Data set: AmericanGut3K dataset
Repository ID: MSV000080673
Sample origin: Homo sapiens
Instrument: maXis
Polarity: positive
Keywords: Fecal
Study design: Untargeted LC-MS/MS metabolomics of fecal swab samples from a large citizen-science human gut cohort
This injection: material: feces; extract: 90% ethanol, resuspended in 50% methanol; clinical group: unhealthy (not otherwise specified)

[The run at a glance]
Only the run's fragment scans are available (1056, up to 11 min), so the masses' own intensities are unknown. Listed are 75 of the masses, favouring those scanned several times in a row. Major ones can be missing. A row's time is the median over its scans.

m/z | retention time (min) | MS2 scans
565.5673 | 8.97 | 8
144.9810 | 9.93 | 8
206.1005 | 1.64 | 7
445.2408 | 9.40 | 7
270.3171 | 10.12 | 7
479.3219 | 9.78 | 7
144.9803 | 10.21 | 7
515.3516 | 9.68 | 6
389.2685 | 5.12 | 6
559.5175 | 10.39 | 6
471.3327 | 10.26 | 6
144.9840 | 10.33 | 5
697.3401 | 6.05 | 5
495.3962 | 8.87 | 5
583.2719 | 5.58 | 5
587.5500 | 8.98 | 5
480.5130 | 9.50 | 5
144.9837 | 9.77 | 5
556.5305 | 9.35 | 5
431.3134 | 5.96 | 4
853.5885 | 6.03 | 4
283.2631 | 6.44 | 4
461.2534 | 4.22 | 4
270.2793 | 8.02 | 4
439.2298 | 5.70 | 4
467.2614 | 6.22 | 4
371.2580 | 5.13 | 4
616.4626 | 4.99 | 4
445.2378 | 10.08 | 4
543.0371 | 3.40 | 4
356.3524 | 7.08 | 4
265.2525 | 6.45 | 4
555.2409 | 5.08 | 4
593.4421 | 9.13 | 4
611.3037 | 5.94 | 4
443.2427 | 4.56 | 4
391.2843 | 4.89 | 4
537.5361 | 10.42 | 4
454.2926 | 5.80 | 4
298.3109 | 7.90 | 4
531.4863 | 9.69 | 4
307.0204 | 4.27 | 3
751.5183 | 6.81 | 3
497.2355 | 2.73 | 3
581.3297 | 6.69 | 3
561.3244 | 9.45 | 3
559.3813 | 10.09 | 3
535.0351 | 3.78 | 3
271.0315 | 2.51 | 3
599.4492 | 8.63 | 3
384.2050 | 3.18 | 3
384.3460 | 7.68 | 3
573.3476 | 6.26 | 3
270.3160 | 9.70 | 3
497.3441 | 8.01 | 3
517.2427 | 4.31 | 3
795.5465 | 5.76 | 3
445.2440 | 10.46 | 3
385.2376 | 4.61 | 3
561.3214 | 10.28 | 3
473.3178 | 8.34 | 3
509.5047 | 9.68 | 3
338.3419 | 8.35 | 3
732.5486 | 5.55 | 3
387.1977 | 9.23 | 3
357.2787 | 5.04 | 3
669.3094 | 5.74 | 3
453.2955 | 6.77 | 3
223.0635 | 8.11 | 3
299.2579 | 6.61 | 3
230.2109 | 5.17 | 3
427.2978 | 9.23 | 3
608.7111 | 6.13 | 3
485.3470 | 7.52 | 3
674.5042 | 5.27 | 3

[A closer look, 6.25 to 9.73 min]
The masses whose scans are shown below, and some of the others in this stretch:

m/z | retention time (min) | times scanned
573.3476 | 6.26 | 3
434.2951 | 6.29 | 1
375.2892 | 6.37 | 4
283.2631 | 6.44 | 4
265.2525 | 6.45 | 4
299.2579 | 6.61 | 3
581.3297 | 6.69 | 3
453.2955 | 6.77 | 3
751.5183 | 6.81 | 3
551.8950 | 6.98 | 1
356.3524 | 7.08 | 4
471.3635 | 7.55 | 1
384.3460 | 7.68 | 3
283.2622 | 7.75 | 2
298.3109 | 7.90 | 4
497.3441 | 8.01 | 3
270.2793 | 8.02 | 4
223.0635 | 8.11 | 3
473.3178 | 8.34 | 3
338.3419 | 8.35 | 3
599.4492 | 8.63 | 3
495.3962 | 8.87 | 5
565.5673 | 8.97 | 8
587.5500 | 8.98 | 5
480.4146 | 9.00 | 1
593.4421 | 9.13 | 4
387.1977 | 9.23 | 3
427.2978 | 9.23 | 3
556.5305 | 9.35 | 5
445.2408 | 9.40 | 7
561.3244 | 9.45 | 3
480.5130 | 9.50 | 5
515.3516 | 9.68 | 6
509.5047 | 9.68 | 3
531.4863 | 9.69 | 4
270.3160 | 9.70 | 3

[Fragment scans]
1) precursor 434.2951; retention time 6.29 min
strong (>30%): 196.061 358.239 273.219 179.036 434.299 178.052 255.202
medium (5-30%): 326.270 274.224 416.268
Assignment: Best ion formula, uncertain: C22H44NO5S+.

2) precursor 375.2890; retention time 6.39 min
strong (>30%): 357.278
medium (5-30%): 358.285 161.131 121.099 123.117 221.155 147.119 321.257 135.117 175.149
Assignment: Composition C24H39O3+; not identified further. Estimated probability 1.00. Class: Steroids and steroid derivatives.
Fragment ions:
123.117 C9H15+
135.117 C10H15+
161.131 C12H17+
175.149 C13H19+
321.257 C24H33+
357.278 C24H37O2+
358.285 C24H38O2+•

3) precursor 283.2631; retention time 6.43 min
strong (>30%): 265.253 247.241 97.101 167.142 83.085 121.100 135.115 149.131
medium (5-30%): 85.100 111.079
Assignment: Composition C18H35O2+; not identified further. Estimated probability 1.00.
Fragment ions:
83.085 C6H11+
85.100 C6H13+
97.101 C7H13+
121.100 C9H13+
167.142 C11H19O+
247.241 C18H31+
265.253 C18H33O+

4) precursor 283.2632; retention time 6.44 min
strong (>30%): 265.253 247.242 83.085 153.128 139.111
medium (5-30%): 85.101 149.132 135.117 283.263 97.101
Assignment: Composition C18H35O2+; not identified further. Estimated probability 1.00.
Fragment ions:
83.085 C6H11+
85.101 C6H13+
97.101 C7H13+
135.117 C10H15+
139.111 C9H15O+
149.132 C11H17+
153.128 C10H17O+
247.242 C18H31+
265.253 C18H33O+
283.263 C18H35O2+ precursor

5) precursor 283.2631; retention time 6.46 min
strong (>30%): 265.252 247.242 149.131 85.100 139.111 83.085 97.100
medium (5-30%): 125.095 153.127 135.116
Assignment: Composition C18H35O2+; not identified further. Estimated probability 1.00.
Fragment ions:
83.085 C6H11+
85.100 C6H13+
97.100 C7H13+
125.095 C8H13O+
135.116 C10H15+
139.111 C9H15O+
149.131 C11H17+
153.127 C10H17O+
247.242 C18H31+
265.252 C18H33O+

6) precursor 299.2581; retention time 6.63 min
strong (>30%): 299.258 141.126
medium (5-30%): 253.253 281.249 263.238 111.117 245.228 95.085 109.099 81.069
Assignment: Composition C18H35O3+; not identified further. Estimated probability 1.00.
Fragment ions:
81.069 C6H9+
95.085 C7H11+
111.117 C8H15+
141.126 C9H17O+
253.253 C17H33O+
263.238 C18H31O+
281.249 C18H33O2+
299.258 C18H35O3+ precursor

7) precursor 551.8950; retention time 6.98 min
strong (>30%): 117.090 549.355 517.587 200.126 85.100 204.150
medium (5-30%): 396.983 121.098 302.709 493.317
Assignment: Formula: undetermined. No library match.

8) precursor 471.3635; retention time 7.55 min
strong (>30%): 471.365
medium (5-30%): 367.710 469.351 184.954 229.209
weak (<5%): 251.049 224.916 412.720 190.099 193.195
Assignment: Best ion formula, uncertain: C25H52NaO6+. Another ion of the same compound would help confirm this.

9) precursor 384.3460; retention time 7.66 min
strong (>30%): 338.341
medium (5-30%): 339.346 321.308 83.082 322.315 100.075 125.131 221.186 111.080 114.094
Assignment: Composition C23H46NO3+; not identified further. Estimated probability 0.98.
Fragment ions:
100.075 C5H10NO+
111.080 C7H11O+
338.341 C22H44NO+

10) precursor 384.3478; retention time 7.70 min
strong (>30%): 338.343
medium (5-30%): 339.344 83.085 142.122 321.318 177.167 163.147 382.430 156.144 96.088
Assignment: Composition C23H46NO3+; not identified further. Estimated probability 0.97.
Fragment ions:
83.085 C6H11+
142.122 C8H16NO+
163.147 C12H19+
338.343 C22H44NO+

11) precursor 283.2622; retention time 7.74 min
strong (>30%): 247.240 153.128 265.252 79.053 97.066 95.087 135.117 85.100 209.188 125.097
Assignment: Composition C18H35O2+; not identified further. Estimated probability 1.00.
Fragment ions:
79.053 C6H7+
85.100 C6H13+
97.066 C6H9O+
125.097 C8H13O+
135.117 C10H15+
153.128 C10H17O+
209.188 C14H25O+
247.240 C18H31+
265.252 C18H33O+

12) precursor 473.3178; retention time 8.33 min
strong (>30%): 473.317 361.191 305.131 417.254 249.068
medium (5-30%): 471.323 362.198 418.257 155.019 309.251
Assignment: Ion C29H46O3P+, likely [M+H]+ of C29H45O3P; structure open. Estimated probability 0.92.
Structure candidates for C29H45O3P [M+H]+, most likely first:
0.25 CC(C)(C)c1ccc(OP(C)(=O)Oc2ccc(C(C)(C)C)cc2C(C)(C)C)c(C(C)(C)C)c1
0.14 bis(2,4-ditert-butylphenyl) methyl phosphite, COP(Oc1ccc(C(C)(C)C)cc1C(C)(C)C)Oc1ccc(C(C)(C)C)cc1C(C)(C)C
0.11 Cc1cc(C(C)(C)C)c(OP(O)Oc2ccc(C(C)(C)C)cc2C(C)(C)C)c(C(C)(C)C)c1
0.50 not listed
Fragment ions:
305.131 C17H22O3P+
361.191 C21H30O3P+
362.198 C21H31O3P+•
417.254 C25H38O3P+
473.317 C29H46O3P+ precursor

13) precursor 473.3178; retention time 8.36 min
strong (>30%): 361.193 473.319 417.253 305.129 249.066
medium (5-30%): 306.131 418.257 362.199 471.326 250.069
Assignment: Ion C29H46O3P+, likely [M+H]+ of C29H45O3P; structure open. Estimated probability 0.92.
Structure candidates for C29H45O3P [M+H]+, most likely first:
0.25 CC(C)(C)c1ccc(OP(C)(=O)Oc2ccc(C(C)(C)C)cc2C(C)(C)C)c(C(C)(C)C)c1
0.14 bis(2,4-ditert-butylphenyl) methyl phosphite, COP(Oc1ccc(C(C)(C)C)cc1C(C)(C)C)Oc1ccc(C(C)(C)C)cc1C(C)(C)C
0.11 Cc1cc(C(C)(C)C)c(OP(O)Oc2ccc(C(C)(C)C)cc2C(C)(C)C)c(C(C)(C)C)c1
0.50 not listed
Fragment ions:
249.066 C13H14O3P+
305.129 C17H22O3P+
361.193 C21H30O3P+
417.253 C25H38O3P+
473.319 C29H46O3P+ precursor

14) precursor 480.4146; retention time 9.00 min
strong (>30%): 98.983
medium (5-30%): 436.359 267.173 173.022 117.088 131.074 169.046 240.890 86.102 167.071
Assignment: Best ion formula, uncertain: C26H59NO4P+. This scan alone may not settle the call. Estimated probability 0.64.
Structure candidates for C26H55O4P [M+NH4]+, most likely first:
0.20 didodecyl ethyl phosphate, CCCCCCCCCCCCOP(=O)(OCC)OCCCCCCCCCCCC
0.80 not listed
Fragment ions:
98.983 H4O4P+
267.173 C12H28O4P+

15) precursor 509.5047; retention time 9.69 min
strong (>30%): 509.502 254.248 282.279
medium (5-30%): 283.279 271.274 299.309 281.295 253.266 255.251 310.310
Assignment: Ion C32H65N2O2+, likely [M+H]+ of C32H64N2O2; structure open. Estimated probability 0.92.
Structure candidates for C32H64N2O2 [M+H]+, most likely first:
0.50 N-[2-(tetradecanoylamino)ethyl]hexadecanamide, CCCCCCCCCCCCCCCC(=O)NCCNC(=O)CCCCCCCCCCCCC
0.50 not listed
Fragment ions:
254.248 C16H32NO+
271.274 C16H35N2O+
281.295 C18H37N2+
282.279 C18H36NO+
310.310 C20H40NO+
509.502 C32H65N2O2+ precursor

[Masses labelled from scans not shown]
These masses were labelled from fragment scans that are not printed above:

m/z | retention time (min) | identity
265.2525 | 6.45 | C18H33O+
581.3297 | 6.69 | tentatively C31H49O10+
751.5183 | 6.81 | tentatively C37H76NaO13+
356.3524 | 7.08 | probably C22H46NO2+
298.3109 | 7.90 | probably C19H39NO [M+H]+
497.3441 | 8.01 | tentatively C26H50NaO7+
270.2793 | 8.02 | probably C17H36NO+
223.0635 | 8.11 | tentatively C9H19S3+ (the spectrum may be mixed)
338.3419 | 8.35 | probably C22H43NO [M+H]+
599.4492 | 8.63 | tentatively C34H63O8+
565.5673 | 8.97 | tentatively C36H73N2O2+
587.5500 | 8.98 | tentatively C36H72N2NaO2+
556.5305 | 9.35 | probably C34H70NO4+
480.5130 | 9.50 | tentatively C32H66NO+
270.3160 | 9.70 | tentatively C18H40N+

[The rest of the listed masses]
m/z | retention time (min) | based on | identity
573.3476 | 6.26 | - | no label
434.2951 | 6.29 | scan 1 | tentatively C22H44NO5S+
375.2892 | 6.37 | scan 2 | C24H39O3+
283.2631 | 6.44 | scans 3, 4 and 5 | C18H35O2+
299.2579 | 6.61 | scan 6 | C18H35O3+
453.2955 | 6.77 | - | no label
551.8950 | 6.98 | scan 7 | no label
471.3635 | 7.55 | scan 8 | tentatively C25H52NaO6+
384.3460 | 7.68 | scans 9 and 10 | C23H46NO3+
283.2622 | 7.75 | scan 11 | C18H35O2+
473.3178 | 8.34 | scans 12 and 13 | probably C29H45O3P [M+H]+
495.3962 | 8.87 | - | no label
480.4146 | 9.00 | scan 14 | tentatively C26H59NO4P+
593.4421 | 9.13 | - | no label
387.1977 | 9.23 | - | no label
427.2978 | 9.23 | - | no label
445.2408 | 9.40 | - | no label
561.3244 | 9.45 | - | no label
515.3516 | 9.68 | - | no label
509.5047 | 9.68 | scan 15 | probably C32H64N2O2 [M+H]+
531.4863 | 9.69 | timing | probably [M+Na]+ of the molecule that gives 509.5047 (C32H64N2O2)

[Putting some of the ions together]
- At 9.68 min, 2 masses probably come from one molecule, C32H64N2O2: 509.5047 [M+H]+ and 531.4863 [M+Na]+.